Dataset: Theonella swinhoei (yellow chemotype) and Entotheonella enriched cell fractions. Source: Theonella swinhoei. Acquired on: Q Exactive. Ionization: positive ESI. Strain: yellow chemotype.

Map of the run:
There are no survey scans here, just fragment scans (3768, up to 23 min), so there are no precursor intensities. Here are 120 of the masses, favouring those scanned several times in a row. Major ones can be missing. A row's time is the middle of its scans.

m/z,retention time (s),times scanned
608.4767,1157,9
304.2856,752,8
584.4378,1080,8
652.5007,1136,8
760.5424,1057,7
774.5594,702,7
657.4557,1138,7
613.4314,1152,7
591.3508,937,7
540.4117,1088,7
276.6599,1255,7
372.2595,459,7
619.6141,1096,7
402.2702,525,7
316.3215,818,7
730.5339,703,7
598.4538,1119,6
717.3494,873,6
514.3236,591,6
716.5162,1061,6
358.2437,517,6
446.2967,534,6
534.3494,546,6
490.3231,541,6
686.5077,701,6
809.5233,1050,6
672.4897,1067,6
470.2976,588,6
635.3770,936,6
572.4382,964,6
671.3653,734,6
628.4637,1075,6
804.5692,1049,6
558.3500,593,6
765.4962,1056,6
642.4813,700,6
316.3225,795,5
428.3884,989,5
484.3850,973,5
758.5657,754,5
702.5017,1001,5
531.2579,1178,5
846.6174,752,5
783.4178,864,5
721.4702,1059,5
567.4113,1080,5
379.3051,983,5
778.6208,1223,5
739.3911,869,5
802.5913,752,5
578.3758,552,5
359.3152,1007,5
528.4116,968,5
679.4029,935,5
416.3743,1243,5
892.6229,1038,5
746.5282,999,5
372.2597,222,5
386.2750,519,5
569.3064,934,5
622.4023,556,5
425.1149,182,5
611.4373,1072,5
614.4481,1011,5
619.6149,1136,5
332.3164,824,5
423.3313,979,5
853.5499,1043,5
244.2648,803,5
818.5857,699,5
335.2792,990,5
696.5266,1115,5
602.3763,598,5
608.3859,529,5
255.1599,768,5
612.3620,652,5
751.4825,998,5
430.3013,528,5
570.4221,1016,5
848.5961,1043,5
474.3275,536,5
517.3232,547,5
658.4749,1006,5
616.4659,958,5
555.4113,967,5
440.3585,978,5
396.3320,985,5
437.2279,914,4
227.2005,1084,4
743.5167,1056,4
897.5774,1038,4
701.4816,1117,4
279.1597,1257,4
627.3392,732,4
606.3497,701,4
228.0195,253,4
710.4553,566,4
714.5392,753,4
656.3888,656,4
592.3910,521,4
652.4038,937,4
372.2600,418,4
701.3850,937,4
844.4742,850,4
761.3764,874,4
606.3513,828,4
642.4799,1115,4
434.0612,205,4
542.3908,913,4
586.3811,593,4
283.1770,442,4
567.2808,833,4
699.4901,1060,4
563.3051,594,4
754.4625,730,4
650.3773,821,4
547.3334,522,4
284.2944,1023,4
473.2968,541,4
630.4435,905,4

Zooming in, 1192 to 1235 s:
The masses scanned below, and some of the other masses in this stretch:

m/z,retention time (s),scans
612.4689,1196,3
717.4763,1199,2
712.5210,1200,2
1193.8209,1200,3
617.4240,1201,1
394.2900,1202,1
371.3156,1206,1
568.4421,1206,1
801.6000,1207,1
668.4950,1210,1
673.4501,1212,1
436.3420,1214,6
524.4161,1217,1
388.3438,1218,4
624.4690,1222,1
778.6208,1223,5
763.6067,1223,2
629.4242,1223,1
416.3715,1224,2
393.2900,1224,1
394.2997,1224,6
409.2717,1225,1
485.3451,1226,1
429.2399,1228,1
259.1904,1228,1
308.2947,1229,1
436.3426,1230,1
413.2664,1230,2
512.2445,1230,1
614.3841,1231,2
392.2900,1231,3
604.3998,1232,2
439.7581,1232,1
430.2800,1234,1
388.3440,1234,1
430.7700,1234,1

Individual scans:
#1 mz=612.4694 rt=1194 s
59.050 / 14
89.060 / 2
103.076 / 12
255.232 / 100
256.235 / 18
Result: Ion C31H66NO10+, likely [M+NH4]+ of C31H62O10; structure open. (p = 0.99). Class: Fatty Acyls.
Fragment ions:
- 59.050 C3H7O+
- 103.076 C5H11O2+
- 255.232 C16H31O2+
Possible structures for C31H62O10 [M+NH4]+ (probability):
- CCCCCCCCCCCCCC(=O)OCCOCCOCCOCCOCCOCCOCCOCCOC (in silico), p=0.20
- not listed, p=0.80

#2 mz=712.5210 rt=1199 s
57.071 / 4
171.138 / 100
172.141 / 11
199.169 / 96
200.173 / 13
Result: [M+NH4]+ of C36H70O12; best candidate, uncertain: CCCCCCCCCC(=O)OCCOCCOCCOCCOCCOCCOCCOCCOCCOC(=O)CCCCCCC. (p = 0.66).
Fragment ions:
- 57.071 C4H9+
- 171.138 C10H19O2+
- 199.169 C12H23O2+
Possible structures for C36H70O12 [M+NH4]+ (probability):
- CCCCCCCCCC(=O)OCCOCCOCCOCCOCCOCCOCCOCCOCCOC(=O)CCCCCCC, p=0.66
- CCCCCCCCCC(=O)OCCOCCOCCOCCOCCOCCOCCOCCOCCOC(=O)C(CC)CCCC, p=0.14
- CCCCCCCCCCCC(=O)OCCOCCOCCOCCOCCOCCOCCOCCOCCOC(=O)CCCCC, p=0.03
- not listed, p=0.17

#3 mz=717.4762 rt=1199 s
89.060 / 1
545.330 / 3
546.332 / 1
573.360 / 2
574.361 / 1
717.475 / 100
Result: Elutes with scan 2, and together they fit one molecule, C36H70O12, as [M+NH4]+ there and [M+Na]+ here. [M+Na]+ of C36H70O12; best candidate, uncertain: CCCCCCCCCC(=O)OCCOCCOCCOCCOCCOCCOCCOCCOCCOC(=O)CCCCCCC. This ion alone may not settle the call. (p = 0.61).
Fragment ions:
- 89.060 C4H9O2+
- 545.330 C26H50NaO10+
- 573.360 C28H54NaO10+
- 717.475 C36H70NaO12+ precursor

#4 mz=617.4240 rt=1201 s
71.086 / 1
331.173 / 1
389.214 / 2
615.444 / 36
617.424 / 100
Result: Ion formula C31H62NaO10+; adduct and structure open. This ion alone may not settle the call.

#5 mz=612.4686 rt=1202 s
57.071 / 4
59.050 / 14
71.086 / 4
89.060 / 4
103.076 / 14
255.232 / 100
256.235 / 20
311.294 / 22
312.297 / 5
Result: Ion C31H66NO10+, likely [M+NH4]+ of C31H62O10; structure open. (p = 0.97). Class: Fatty Acyls.
Fragment ions:
- 57.071 C4H9+
- 59.050 C3H7O+
- 71.086 C5H11+
- 89.060 C4H9O2+
- 103.076 C5H11O2+
- 255.232 C16H31O2+
- 311.294 C20H39O2+
Possible structures for C31H62O10 [M+NH4]+ (probability):
- CCCCCCCCCCCCCC(=O)OCCOCCOCCOCCOCCOCCOCCOCCOC (in silico), p=0.20
- not listed, p=0.80

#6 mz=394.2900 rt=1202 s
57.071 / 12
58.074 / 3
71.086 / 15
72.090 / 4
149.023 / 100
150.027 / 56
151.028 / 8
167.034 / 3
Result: Fragments with one fitting formula: 71.086 C5H11+, 57.071 C4H9+.

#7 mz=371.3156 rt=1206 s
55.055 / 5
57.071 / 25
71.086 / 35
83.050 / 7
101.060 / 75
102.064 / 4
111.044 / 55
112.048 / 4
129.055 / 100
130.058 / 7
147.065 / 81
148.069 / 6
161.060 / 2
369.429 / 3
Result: Neutral formula C22H42O4 ([M+H]+); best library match Di(2-ethylhexyl) adipate, SMILES CCCCC(CC)COC(=O)CCCCC(=O)OCC(CC)CCCC. Belongs to Lipids and lipid-like molecules / Fatty Acyls.
Fragment ions:
- 55.055 C4H7+
- 57.071 C4H9+
- 71.086 C5H11+
- 83.050 C5H7O+
- 101.060 C5H9O2+
- 111.044 C6H7O2+
- 129.055 C6H9O3+
- 147.065 C6H11O4+

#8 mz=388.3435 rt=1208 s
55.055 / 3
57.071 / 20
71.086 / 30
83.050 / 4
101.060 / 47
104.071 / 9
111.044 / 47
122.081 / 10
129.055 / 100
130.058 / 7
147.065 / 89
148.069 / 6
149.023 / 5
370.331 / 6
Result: [M+NH4]+ of C22H42O4: Di(2-ethylhexyl) adipate, CCCCC(CC)COC(=O)CCCCC(=O)OCC(CC)CCCC, or an isomer much like it. (p = 0.94). Class: Fatty Acyls.
Fragment ions:
- 57.071 C4H9+
- 71.086 C5H11+
- 83.050 C5H7O+
- 101.060 C5H9O2+
- 111.044 C6H7O2+
- 129.055 C6H9O3+
- 147.065 C6H11O4+
- 370.331 C22H44NO3+ loss of H2O
Possible structures for C22H42O4 [M+NH4]+ (probability):
- Di(2-ethylhexyl) adipate, CCCCC(CC)COC(=O)CCCCC(=O)OCC(CC)CCCC, p=0.46
- not listed, p=0.54

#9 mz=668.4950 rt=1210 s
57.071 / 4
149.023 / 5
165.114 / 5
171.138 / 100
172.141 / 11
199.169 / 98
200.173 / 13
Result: [M+NH4]+ of C34H66O11; best candidate, uncertain: CCCCCCCCCC(=O)OCCOCCOCCOCCOCCOCCOCCOCCOC(=O)CCCCCCC. (p = 0.51).
Fragment ions:
- 57.071 C4H9+
- 149.023 C8H5O3+
- 165.114 C7H17O4+
- 171.138 C10H19O2+
- 199.169 C12H23O2+
Possible structures for C34H66O11 [M+NH4]+ (probability):
- CCCCCCCCCC(=O)OCCOCCOCCOCCOCCOCCOCCOCCOC(=O)CCCCCCC, p=0.51
- CCCCCCCCCC(=O)OCCOCCOCCOCCOCCOCCOCCOCCOC(=O)C(CC)CCCC, p=0.18
- not listed, p=0.31

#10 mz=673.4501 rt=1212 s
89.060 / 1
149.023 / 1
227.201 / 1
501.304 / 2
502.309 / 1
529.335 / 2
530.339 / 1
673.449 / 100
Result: Comes out with scan 9, and together they fit one molecule, C34H66O11, as [M+NH4]+ there and [M+Na]+ here. The ion is then C34H66NaO11+.
Fragment ions:
- 89.060 C4H9O2+
- 149.023 C8H5O3+
- 227.201 C14H27O2+
- 501.304 C24H46NaO9+
- 529.335 C26H50NaO9+
- 673.449 C34H66NaO11+ precursor

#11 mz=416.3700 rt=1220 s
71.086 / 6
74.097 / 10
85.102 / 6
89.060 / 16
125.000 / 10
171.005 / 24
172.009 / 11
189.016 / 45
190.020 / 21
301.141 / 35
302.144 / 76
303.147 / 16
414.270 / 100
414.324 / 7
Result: Fragments with one fitting formula: 89.060 C4H9O2+, 85.102 C6H13+, 74.097 C4H12N+, 71.086 C5H11+.

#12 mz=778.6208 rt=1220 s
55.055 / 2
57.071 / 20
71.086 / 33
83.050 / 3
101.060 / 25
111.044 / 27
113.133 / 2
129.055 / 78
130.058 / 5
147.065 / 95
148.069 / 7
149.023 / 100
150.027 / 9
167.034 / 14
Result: Fragments with one fitting formula: 111.044 C6H7O2+, 101.060 C5H9O2+, 71.086 C5H11+, 57.071 C4H9+.

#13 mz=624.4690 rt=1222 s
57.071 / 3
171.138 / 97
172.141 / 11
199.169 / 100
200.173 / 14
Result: [M+NH4]+ of C32H62O10; best candidate, uncertain: CCCCCCCCCC(=O)OCCOCCOCCOCCOCCOCCOCCOC(=O)CCCCCCC. (p = 0.51). Class: Fatty Acyls.
Fragment ions:
- 171.138 C10H19O2+
- 199.169 C12H23O2+
Possible structures for C32H62O10 [M+NH4]+ (probability):
- CCCCCCCCCC(=O)OCCOCCOCCOCCOCCOCCOCCOC(=O)CCCCCCC, p=0.51
- CCCCCCCCCC(=O)OCCOCCOCCOCCOCCOCCOCCOC(=O)C(CC)CCCC, p=0.15
- not listed, p=0.34

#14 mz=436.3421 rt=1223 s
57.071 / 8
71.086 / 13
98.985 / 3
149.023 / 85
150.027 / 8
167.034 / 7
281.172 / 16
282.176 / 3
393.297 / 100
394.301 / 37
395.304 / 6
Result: Ion C26H46NO4+, likely [M+NH4]+ of C26H42O4; structure open.

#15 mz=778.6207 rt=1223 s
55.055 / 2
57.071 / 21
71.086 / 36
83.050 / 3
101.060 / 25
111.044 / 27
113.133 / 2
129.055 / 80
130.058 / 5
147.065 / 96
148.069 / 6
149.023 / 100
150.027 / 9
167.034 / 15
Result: Fragments with one fitting formula: 111.044 C6H7O2+, 101.060 C5H9O2+, 71.086 C5H11+, 57.071 C4H9+.

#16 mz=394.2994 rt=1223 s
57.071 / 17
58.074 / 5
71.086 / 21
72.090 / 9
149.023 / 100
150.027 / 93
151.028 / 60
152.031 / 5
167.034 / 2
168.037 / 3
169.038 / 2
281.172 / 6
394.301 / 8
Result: Fragments with one fitting formula: 71.086 C5H11+, 57.071 C4H9+.

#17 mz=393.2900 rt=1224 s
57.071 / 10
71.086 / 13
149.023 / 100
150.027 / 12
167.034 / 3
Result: Fragments with one fitting formula: 71.086 C5H11+, 57.071 C4H9+.

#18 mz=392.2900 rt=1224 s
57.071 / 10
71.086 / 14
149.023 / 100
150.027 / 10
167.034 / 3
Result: Fragments with one fitting formula: 71.086 C5H11+, 57.071 C4H9+.

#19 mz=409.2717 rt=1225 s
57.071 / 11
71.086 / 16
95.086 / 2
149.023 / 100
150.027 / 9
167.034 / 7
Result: Ion formula C22H42KO4+; adduct and structure open. This ion alone may not settle the call.

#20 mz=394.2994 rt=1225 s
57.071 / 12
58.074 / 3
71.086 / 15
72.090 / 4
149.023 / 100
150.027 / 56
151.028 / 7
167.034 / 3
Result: Fragments with one fitting formula: 71.086 C5H11+, 57.071 C4H9+.

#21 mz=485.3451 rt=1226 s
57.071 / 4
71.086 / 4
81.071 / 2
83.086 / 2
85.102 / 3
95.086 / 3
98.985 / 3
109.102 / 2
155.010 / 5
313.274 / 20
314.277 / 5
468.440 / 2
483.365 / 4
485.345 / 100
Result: Fragments with one fitting formula: 109.102 C8H13+, 95.086 C7H11+, 85.102 C6H13+, 83.086 C6H11+, 81.071 C6H9+, 71.086 C5H11+, 57.071 C4H9+. Tentative formulas, best first: C25H50NaO7+, score 0.16.

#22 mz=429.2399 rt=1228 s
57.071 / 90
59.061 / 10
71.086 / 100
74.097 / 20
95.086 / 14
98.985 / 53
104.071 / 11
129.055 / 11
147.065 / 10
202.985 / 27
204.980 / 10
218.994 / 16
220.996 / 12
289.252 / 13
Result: Fragments with one fitting formula: 104.071 C4H10NO2+, 95.086 C7H11+, 74.097 C4H12N+, 71.086 C5H11+, 59.061 C2H7N2+, 57.071 C4H9+.

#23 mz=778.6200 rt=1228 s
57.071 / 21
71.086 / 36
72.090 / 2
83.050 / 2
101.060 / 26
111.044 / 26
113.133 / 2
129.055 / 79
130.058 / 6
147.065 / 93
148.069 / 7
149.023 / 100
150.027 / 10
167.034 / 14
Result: Fragments with one fitting formula: 111.044 C6H7O2+, 101.060 C5H9O2+, 71.086 C5H11+, 57.071 C4H9+.

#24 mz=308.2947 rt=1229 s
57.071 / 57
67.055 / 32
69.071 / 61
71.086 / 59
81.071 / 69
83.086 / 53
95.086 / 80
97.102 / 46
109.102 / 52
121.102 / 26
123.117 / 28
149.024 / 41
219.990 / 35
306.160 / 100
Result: Ion formula probably C20H38NO+. The call may need more than this one scan. (p = 0.69).
Fragment ions:
- 57.071 C4H9+
- 67.055 C5H7+
- 69.071 C5H9+
- 71.086 C5H11+
- 81.071 C6H9+
- 83.086 C6H11+
- 95.086 C7H11+
- 97.102 C7H13+
- 109.102 C8H13+
- 121.102 C9H13+
- 123.117 C9H15+

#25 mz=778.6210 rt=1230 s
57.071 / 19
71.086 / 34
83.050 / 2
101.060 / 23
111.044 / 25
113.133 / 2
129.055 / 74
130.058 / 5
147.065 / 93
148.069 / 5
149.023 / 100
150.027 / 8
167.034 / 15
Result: Fragments with one fitting formula: 111.044 C6H7O2+, 101.060 C5H9O2+, 71.086 C5H11+, 57.071 C4H9+.

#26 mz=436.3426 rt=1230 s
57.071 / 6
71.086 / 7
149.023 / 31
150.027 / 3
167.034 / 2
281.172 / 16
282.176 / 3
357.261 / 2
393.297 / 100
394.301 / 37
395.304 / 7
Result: Ion C26H46NO4+, likely [M+NH4]+ of C26H42O4; structure open.

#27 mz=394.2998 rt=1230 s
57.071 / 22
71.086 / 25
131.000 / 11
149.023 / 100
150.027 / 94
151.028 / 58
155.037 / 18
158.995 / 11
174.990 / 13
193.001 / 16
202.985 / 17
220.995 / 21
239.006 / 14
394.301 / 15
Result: Fragments with one fitting formula: 71.086 C5H11+, 57.071 C4H9+.

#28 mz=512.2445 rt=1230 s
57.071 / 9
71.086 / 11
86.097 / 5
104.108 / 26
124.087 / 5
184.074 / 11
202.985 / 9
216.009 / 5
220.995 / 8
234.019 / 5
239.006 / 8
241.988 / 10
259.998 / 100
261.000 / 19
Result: Fragments with one fitting formula: 124.087 C6H10N3+, 104.108 C5H14NO+, 71.086 C5H11+, 57.071 C4H9+.

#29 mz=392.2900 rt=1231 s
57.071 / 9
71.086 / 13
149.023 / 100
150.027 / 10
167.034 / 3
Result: Fragments with one fitting formula: 71.086 C5H11+, 57.071 C4H9+.

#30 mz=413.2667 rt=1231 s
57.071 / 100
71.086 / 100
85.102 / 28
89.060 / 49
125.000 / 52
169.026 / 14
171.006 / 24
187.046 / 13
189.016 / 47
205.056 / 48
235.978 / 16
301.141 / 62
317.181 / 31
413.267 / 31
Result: Ion formula probably C19H42O7P+. (p = 0.52).
Fragment ions:
- 57.071 C4H9+
- 71.086 C5H11+
- 85.102 C6H13+
- 89.060 C4H9O2+
- 125.000 C2H6O4P+
- 171.006 C3H8O6P+
- 189.016 C3H10O7P+
- 301.141 C11H26O7P+
- 413.267 C19H42O7P+ precursor

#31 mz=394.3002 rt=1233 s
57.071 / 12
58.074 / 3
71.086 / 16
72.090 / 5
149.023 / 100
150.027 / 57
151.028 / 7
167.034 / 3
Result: Fragments with one fitting formula: 71.086 C5H11+, 57.071 C4H9+.

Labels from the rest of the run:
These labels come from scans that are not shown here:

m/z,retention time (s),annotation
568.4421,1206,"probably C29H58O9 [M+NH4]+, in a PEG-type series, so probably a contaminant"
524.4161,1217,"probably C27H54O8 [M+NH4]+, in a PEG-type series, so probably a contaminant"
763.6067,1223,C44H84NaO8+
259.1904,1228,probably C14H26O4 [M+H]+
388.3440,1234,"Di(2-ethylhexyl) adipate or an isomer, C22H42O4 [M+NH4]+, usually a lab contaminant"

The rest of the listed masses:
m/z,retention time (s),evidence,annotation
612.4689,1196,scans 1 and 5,"probably C31H62O10 [M+NH4]+, in a PEG-type series, so probably a contaminant"
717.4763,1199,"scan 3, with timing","probably [M+Na]+ of the molecule that gives 712.5210 (C36H70O12), usually a lab contaminant"
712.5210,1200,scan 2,"tentatively CCCCCCCCCC(=O)OCCOCCOCCOCCOCCOCCOCCOCCOCCOC(=O)CCCCCCC, C36H70O12 [M+NH4]+, usually a lab contaminant"
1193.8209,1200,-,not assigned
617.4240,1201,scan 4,"probably C31H62NaO10+, in a PEG-type series, so probably a contaminant"
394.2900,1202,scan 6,not assigned
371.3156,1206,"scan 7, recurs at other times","putatively Di(2-ethylhexyl) adipate, C22H42O4 [M+H]+, usually a lab contaminant (perhaps background, or a peak's tail)"
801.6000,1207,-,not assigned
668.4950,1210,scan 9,"tentatively CCCCCCCCCC(=O)OCCOCCOCCOCCOCCOCCOCCOCCOC(=O)CCCCCCC, C34H66O11 [M+NH4]+, usually a lab contaminant"
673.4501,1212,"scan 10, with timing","probably [M+Na]+ of the molecule that gives 668.4950 (C34H66O11), usually a lab contaminant"
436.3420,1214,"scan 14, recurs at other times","probably C26H42O4 [M+NH4]+ (perhaps background, or a peak's tail)"
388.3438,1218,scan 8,"Di(2-ethylhexyl) adipate or an isomer, C22H42O4 [M+NH4]+, usually a lab contaminant"
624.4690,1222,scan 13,"tentatively CCCCCCCCCC(=O)OCCOCCOCCOCCOCCOCCOCCOC(=O)CCCCCCC, C32H62O10 [M+NH4]+, usually a lab contaminant"
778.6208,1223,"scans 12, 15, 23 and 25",not assigned
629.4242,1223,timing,"probably [M+Na]+ of the molecule that gives 624.4690 (C32H62O10), usually a lab contaminant"
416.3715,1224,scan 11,not assigned
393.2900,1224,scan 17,not assigned
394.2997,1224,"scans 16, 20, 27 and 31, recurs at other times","not assigned (perhaps background, or a peak's tail)"
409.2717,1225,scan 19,probably C22H42KO4+
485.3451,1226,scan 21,not assigned
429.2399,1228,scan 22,not assigned
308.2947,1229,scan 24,tentatively C20H38NO+
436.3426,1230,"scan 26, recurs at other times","probably C26H42O4 [M+NH4]+ (perhaps background, or a peak's tail)"
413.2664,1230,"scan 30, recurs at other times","tentatively C19H42O7P+ (perhaps background, or a peak's tail)"
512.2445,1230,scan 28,not assigned
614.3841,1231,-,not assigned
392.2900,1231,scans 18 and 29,not assigned
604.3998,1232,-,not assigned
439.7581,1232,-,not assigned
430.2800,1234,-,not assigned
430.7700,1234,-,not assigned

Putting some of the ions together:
- At 1200 s, 2 masses probably come from one molecule, tentatively CCCCCCCCCC(=O)OCCOCCOCCOCCOCCOCCOCCOCCOCCOC(=O)CCCCCCC (C36H70O12), usually a lab contaminant: 712.5210 [M+NH4]+ and 717.4763 [M+Na]+.
- At 1210 s, 2 masses probably come from one molecule, tentatively CCCCCCCCCC(=O)OCCOCCOCCOCCOCCOCCOCCOCCOC(=O)CCCCCCC (C34H66O11), usually a lab contaminant: 668.4950 [M+NH4]+ and 673.4501 [M+Na]+.
- At 1222 s, 2 masses probably come from one molecule, tentatively CCCCCCCCCC(=O)OCCOCCOCCOCCOCCOCCOCCOC(=O)CCCCCCC (C32H62O10), usually a lab contaminant: 624.4690 [M+NH4]+ and 629.4242 [M+Na]+.